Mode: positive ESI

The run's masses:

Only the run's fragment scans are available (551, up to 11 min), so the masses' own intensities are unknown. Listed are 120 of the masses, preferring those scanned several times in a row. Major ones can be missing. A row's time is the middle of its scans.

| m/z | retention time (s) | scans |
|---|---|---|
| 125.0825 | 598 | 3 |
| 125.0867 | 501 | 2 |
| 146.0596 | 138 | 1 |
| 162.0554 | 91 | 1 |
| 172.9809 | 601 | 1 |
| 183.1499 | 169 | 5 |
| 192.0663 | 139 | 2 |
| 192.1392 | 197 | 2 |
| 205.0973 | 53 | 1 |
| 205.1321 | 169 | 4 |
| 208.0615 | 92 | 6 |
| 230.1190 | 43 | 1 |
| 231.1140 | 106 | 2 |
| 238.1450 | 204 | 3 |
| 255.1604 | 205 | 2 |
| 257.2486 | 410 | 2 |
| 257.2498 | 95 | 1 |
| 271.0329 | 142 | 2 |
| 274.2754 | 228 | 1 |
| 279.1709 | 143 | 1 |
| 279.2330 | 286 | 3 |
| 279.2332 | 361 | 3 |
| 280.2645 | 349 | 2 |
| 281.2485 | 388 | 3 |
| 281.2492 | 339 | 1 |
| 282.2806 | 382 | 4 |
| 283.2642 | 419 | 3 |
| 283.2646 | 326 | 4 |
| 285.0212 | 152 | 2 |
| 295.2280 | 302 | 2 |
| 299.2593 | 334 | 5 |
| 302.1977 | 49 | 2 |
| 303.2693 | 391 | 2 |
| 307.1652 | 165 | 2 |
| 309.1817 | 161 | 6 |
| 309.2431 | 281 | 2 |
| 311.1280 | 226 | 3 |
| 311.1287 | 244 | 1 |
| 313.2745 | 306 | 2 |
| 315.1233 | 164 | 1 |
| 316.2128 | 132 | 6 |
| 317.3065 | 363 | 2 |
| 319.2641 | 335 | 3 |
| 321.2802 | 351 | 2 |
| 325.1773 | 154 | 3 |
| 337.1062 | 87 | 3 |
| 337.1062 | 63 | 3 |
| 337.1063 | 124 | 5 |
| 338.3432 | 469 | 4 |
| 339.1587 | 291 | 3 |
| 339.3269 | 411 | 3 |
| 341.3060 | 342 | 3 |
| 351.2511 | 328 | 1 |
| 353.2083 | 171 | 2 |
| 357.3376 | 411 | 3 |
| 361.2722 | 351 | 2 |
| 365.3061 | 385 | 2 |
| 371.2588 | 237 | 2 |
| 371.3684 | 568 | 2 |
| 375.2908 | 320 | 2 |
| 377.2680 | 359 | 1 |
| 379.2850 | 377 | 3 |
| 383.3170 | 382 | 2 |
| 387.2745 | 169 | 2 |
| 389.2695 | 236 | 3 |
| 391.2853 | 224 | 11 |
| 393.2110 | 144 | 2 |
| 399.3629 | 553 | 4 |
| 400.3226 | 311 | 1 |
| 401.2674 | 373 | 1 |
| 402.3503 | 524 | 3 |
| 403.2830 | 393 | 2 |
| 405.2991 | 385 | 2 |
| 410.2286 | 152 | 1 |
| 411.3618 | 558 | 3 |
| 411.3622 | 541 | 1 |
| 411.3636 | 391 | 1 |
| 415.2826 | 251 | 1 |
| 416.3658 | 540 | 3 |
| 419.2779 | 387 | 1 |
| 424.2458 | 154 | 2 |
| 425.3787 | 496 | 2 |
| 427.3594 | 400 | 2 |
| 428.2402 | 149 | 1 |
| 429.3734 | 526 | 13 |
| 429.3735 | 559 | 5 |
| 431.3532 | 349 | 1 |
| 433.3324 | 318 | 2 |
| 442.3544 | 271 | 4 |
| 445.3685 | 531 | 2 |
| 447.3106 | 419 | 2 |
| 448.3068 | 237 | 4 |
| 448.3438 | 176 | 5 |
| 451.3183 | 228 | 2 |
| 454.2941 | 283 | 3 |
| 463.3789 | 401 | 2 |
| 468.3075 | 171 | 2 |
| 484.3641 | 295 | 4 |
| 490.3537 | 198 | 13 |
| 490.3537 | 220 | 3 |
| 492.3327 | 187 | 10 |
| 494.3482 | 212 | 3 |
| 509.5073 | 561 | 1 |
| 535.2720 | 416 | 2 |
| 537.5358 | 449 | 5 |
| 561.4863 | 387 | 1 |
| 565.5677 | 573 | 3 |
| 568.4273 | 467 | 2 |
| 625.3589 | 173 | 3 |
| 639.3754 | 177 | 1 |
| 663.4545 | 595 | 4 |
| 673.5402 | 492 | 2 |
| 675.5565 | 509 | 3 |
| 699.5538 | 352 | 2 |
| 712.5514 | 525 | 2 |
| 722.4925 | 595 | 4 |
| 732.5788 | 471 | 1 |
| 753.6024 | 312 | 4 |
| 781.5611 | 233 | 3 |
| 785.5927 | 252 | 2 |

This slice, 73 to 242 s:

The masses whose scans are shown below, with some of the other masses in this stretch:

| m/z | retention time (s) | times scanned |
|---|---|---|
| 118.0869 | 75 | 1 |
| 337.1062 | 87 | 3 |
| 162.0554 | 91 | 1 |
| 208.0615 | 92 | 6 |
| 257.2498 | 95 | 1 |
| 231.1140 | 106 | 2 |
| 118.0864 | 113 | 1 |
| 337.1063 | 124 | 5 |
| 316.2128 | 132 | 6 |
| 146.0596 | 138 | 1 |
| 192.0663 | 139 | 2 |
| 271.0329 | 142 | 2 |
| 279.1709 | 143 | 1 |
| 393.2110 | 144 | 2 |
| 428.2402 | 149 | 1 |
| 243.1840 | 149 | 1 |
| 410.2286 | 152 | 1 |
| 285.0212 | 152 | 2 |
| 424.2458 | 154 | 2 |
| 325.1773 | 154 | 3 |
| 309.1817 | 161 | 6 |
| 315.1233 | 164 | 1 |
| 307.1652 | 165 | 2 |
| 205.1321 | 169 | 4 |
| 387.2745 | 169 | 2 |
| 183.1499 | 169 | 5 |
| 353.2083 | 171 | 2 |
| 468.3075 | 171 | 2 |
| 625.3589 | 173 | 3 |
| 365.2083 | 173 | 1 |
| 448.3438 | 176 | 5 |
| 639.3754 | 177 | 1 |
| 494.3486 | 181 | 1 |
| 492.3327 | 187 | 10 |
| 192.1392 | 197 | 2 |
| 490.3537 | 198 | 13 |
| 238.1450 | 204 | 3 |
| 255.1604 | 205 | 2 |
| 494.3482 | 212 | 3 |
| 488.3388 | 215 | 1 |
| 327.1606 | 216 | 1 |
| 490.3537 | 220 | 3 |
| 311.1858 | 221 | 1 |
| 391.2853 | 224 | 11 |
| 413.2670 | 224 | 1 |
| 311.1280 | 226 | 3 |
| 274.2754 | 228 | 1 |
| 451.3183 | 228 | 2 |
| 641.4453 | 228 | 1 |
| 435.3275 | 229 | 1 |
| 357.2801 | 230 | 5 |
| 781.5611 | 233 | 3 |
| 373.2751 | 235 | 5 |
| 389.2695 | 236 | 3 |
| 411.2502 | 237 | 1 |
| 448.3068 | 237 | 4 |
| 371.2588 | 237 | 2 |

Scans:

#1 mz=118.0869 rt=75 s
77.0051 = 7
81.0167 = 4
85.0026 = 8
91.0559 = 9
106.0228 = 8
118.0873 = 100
Best ion formula, uncertain: C5H12NO2+.

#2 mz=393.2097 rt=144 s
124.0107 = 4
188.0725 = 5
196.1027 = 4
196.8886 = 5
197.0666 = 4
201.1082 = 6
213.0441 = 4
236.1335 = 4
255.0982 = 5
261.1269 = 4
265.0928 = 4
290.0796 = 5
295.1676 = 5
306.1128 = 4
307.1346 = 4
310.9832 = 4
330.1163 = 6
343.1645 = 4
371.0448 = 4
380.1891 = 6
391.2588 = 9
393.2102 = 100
Composition C16H34NaO9+; not identified further. This ion alone may not settle the call.

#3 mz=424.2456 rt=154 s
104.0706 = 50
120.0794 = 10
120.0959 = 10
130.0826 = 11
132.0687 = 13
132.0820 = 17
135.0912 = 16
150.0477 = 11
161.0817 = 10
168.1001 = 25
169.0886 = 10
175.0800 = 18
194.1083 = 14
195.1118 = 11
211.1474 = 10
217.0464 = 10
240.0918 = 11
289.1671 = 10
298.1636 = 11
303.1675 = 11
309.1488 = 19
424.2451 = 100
By mass alone: 135.0912 C8H11N2+, 104.0706 C4H10NO2+. No confident formula. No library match.

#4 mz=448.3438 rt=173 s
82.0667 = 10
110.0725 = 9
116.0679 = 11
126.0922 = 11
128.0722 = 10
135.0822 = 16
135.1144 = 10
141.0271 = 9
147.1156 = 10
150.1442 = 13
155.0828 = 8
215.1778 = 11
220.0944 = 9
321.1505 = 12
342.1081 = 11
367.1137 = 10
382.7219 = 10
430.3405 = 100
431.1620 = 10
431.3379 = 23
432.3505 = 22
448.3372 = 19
Composition C27H46NO4+; not identified further. This scan alone may not settle the call. Much of the strong signal is not assigned to this ion.

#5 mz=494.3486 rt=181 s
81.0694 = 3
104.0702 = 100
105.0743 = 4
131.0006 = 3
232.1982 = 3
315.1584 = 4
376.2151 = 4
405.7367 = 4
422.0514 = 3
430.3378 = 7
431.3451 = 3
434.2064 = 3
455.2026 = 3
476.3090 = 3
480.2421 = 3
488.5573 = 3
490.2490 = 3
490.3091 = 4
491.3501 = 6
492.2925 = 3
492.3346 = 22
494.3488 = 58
Ion C28H48NO6+, likely [M+H]+ of C28H47NO6; structure open. Estimated probability 0.79. Likely class: Steroids and steroid derivatives.
Peaks: 104.0702 C4H10NO2+; 494.3488 C28H48NO6+ precursor

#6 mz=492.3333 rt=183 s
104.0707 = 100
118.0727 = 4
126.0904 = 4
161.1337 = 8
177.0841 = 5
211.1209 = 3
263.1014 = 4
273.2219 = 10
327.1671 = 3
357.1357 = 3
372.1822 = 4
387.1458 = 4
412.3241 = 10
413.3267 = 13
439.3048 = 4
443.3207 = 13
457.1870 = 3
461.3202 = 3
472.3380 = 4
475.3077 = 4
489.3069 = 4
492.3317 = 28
Best ion formula, uncertain: C28H46NO6+. Estimated probability 0.57.
Peaks: 104.0707 C4H10NO2+; 273.2219 C19H29O+; 492.3317 C28H46NO6+ precursor

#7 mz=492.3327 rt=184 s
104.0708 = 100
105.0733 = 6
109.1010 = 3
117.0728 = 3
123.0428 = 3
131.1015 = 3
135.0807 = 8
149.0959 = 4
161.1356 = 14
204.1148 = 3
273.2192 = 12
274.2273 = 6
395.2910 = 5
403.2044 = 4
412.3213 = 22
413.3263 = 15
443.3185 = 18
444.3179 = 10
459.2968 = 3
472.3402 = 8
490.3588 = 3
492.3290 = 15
Best ion formula, uncertain: C28H46NO6+. This scan alone may not settle the call. Estimated probability 0.79.
Peaks: 104.0708 C4H10NO2+; 135.0807 C9H11O+; 273.2192 C19H29O+; 412.3213 C27H42NO2+; 492.3290 C28H46NO6+ precursor

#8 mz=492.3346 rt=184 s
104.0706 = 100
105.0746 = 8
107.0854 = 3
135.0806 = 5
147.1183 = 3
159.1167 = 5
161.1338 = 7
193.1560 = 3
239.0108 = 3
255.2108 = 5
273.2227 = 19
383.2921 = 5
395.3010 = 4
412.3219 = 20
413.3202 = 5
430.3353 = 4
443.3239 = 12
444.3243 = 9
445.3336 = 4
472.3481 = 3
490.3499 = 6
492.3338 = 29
Best ion formula, uncertain: C28H46NO6+. This scan alone may not settle the call. Estimated probability 0.77.
Peaks: 104.0706 C4H10NO2+; 135.0806 C9H11O+; 159.1167 C12H15+; 255.2108 C19H27+; 273.2227 C19H29O+; 383.2921 C26H39O2+; 412.3219 C27H42NO2+; 492.3338 C28H46NO6+ precursor

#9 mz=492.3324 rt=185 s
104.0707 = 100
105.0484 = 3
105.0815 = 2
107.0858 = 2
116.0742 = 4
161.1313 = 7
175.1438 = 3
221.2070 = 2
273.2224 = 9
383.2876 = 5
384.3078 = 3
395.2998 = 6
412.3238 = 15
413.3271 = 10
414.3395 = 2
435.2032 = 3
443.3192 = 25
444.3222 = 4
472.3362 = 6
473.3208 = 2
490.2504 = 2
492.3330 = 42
Best ion formula, uncertain: C28H46NO6+. Estimated probability 0.80. Likely class: Steroids and steroid derivatives.
Peaks: 104.0707 C4H10NO2+; 161.1313 C12H17+; 273.2224 C19H29O+; 492.3330 C28H46NO6+ precursor

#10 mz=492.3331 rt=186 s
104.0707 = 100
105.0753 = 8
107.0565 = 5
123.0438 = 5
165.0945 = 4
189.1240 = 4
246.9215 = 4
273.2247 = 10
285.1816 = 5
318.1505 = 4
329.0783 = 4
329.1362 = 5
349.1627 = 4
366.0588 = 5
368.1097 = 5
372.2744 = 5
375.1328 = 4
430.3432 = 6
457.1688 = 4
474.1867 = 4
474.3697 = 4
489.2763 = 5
Best ion formula, uncertain: C28H46NO6+. Estimated probability 0.67. Likely class: Steroids and steroid derivatives.
Peaks: 104.0707 C4H10NO2+; 123.0438 C7H7O2+; 372.2744 C20H38NO5+

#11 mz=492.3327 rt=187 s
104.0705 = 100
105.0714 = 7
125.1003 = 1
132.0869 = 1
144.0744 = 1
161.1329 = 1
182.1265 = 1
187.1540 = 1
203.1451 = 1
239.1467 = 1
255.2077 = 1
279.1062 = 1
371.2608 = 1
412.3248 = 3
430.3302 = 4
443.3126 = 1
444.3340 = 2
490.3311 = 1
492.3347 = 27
Best ion formula, uncertain: C28H46NO6+. This scan alone may not settle the call. Estimated probability 0.78.
Peaks: 104.0705 C4H10NO2+

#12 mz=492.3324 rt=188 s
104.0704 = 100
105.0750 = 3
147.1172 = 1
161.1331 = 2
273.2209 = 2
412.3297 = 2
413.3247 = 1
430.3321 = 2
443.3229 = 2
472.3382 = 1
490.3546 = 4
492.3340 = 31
Best ion formula, uncertain: C28H46NO6+. This scan alone may not settle the call. Estimated probability 0.78.
Peaks: 104.0704 C4H10NO2+; 492.3340 C28H46NO6+ precursor

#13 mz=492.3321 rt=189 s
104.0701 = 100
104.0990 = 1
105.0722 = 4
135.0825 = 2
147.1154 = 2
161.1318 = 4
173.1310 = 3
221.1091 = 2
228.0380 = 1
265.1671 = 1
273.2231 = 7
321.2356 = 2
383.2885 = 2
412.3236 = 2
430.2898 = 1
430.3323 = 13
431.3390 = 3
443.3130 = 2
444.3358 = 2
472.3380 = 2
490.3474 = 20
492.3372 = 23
Best ion formula, uncertain: C28H46NO6+. This scan alone may not settle the call. Estimated probability 0.78.
Peaks: 104.0701 C4H10NO2+; 161.1318 C12H17+; 430.3323 C27H44NO3+; 492.3372 C28H46NO6+ precursor

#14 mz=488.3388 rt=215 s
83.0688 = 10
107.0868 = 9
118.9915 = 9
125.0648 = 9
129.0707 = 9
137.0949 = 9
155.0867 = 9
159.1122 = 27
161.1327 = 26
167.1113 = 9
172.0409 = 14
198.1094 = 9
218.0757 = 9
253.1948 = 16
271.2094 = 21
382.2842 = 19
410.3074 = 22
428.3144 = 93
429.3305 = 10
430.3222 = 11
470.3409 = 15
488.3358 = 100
Best ion formula, uncertain: C29H46NO5+. Estimated probability 0.79. Likely class: Steroids and steroid derivatives.
Peaks: 129.0707 C10H9+; 137.0949 C9H13O+; 161.1327 C12H17+; 253.1948 C19H25+; 382.2842 C26H38O2+•; 410.3074 C27H40NO2+; 428.3144 C27H42NO3+; 488.3358 C29H46NO5+ precursor

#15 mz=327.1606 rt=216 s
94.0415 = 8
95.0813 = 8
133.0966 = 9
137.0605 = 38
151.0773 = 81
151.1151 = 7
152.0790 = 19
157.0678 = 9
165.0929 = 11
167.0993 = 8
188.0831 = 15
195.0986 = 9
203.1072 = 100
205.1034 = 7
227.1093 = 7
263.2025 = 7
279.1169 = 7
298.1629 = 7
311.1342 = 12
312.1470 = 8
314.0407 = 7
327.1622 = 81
By mass alone: 137.0605 C8H9O2+. No confident formula. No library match.

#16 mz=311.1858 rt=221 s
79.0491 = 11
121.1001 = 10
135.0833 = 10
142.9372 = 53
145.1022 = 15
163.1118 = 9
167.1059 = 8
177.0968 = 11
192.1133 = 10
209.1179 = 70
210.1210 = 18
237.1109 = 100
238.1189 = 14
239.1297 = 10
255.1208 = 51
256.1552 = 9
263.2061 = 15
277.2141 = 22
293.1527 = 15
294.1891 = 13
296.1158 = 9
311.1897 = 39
Best ion formula, uncertain: C17H27O5+. The call may need more than this one scan. Estimated probability 0.57.
Peaks: 121.1001 C9H13+; 163.1118 C11H15O+; 167.1059 C10H15O2+; 209.1179 C12H17O3+; 237.1109 C13H17O4+; 238.1189 C13H18O4+•; 255.1208 C13H19O5+

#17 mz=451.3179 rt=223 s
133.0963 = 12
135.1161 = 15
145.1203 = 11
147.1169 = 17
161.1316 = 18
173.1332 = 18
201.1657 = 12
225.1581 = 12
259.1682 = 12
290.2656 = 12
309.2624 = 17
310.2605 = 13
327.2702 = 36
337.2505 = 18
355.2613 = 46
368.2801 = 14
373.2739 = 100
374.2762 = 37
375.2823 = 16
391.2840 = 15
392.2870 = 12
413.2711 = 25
By mass alone: 173.1332 C13H17+, 161.1316 C12H17+, 147.1169 C11H15+, 135.1161 C10H15+, 133.0963 C5H13N2O2+. No confident formula. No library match.

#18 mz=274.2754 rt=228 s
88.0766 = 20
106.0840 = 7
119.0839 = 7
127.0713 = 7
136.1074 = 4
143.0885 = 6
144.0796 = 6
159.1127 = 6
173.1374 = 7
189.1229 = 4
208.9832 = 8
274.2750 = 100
Best ion formula, uncertain: C16H36NO2+.

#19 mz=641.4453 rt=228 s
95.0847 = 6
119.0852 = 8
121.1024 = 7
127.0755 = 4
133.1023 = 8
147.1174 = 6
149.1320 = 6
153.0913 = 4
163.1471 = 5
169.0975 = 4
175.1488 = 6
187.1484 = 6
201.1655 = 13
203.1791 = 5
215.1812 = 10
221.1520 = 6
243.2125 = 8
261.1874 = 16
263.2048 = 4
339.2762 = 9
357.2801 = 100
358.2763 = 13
By mass alone: 149.1320 C11H17+, 147.1174 C11H15+, 119.0852 C9H11+. No confident formula. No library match.

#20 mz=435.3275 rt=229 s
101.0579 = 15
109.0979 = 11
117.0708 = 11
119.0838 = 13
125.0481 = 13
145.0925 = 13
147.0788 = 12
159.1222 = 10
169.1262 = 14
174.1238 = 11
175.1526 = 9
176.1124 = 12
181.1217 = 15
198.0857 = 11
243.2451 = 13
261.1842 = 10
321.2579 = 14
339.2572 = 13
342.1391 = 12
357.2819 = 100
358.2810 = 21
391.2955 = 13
Best ion formula, uncertain: C30H43O2+. This scan alone may not settle the call. Much of the strong signal is not assigned to this ion.

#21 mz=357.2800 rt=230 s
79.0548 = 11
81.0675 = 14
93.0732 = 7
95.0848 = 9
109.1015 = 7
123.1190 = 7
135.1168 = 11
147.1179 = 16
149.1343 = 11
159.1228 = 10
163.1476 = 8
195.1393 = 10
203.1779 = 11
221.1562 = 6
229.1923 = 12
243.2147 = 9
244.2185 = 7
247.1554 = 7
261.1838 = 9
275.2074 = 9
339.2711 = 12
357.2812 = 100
Composition C24H37O2+; not identified further.

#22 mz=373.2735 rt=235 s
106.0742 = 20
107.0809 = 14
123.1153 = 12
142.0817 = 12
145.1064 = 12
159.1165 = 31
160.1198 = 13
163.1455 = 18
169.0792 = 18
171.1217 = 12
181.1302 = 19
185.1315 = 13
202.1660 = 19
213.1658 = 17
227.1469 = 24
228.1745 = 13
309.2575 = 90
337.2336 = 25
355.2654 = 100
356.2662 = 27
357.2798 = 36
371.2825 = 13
Composition C24H37O3+; not identified further. Much of the strong signal is not assigned to this ion.

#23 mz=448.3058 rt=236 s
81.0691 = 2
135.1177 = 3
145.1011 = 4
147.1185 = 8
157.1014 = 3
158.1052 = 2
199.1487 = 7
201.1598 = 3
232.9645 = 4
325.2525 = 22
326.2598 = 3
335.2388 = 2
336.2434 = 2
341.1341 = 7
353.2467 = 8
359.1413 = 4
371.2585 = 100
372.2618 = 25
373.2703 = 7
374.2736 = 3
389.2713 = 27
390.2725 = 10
Ion C26H42NO5+, likely [M+NH4]+ of C26H38O5; structure open. Estimated probability 0.81. Likely class: Steroids and steroid derivatives.
Peaks: 145.1011 C11H13+; 199.1487 C15H19+; 325.2525 C23H33O+; 353.2467 C24H33O2+; 371.2585 C24H35O3+

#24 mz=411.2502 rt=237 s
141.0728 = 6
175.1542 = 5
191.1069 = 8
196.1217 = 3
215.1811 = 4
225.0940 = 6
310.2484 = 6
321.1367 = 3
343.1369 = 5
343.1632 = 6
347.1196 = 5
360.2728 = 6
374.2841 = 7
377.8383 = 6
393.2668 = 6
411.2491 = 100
Best ion formula, uncertain: C24H36NaO4+. This scan alone may not settle the call.

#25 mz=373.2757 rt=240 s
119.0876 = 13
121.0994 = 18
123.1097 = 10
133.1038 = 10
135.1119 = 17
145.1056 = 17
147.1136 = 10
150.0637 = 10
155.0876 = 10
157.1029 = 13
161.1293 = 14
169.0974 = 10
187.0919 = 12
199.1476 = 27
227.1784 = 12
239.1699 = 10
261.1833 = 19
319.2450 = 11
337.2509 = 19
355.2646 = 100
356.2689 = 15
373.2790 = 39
Composition C24H37O3+; not identified further.

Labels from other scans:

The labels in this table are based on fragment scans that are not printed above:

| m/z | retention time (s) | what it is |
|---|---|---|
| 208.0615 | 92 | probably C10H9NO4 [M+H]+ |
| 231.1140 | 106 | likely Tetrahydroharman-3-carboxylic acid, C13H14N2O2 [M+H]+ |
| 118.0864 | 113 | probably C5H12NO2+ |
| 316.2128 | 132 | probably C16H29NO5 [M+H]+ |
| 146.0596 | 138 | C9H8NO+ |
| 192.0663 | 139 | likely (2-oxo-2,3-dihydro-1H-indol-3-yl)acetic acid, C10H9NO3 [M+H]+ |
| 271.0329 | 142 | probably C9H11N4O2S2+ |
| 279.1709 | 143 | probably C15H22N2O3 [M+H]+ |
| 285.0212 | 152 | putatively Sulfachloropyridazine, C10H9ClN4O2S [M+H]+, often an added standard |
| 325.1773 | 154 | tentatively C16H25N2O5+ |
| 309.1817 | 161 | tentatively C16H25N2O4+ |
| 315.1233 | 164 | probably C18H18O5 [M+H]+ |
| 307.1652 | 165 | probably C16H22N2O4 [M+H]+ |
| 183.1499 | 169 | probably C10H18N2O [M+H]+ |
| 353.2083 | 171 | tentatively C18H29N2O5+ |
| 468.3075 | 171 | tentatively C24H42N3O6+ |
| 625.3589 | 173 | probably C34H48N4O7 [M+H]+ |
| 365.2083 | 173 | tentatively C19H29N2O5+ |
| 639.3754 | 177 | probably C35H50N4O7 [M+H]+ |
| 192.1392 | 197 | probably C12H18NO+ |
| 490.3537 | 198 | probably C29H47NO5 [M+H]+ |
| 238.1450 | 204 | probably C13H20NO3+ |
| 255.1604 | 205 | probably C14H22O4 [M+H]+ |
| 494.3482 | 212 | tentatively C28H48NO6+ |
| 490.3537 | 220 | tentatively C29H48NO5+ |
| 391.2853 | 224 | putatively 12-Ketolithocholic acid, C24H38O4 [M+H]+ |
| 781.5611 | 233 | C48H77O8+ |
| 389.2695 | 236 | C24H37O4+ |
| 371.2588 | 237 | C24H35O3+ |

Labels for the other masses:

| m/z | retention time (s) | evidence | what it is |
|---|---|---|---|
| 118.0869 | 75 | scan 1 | tentatively C5H12NO2+ |
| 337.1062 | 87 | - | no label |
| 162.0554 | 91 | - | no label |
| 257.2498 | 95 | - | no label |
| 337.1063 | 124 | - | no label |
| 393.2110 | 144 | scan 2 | probably C16H34NaO9+ |
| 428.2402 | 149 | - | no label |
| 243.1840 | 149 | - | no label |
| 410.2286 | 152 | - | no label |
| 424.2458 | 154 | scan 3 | no label |
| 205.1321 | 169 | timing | probably [M+Na]+ of the molecule that gives 183.1499 (C10H18N2O) |
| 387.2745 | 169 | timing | probably [2M+Na]+ of the molecule that gives 183.1499 (C10H18N2O) |
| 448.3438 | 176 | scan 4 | probably C27H46NO4+ (the spectrum may be mixed) |
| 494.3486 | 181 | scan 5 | probably C28H47NO6 [M+H]+ |
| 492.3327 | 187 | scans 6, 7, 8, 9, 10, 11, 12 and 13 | tentatively C28H46NO6+ |
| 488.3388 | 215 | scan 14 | tentatively C29H46NO5+ |
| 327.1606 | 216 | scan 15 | no label |
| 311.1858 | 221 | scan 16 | tentatively C17H27O5+ |
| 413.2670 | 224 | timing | probably [M+Na]+ of the molecule that gives 391.2853 (putatively 12-Ketolithocholic acid) |
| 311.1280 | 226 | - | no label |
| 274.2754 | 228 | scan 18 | tentatively C16H36NO2+ |
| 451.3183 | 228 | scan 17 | no label |
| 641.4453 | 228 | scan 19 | no label |
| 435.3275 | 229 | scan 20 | tentatively C30H43O2+ (the spectrum may be mixed) |
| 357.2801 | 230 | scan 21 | probably C24H37O2+ |
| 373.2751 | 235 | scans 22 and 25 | probably C24H37O3+ (the spectrum may be mixed) |
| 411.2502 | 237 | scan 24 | tentatively C24H36NaO4+ |
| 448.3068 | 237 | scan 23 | probably C26H38O5 [M+NH4]+ |

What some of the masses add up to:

- At 169 s, 3 masses probably come from one molecule, C10H18N2O: 183.1499 [M+H]+, 205.1321 [M+Na]+ and 387.2745 [2M+Na]+.
- At 224 s, 2 masses probably come from one molecule, putatively 12-Ketolithocholic acid (C24H38O4): 391.2853 [M+H]+ and 413.2670 [M+Na]+.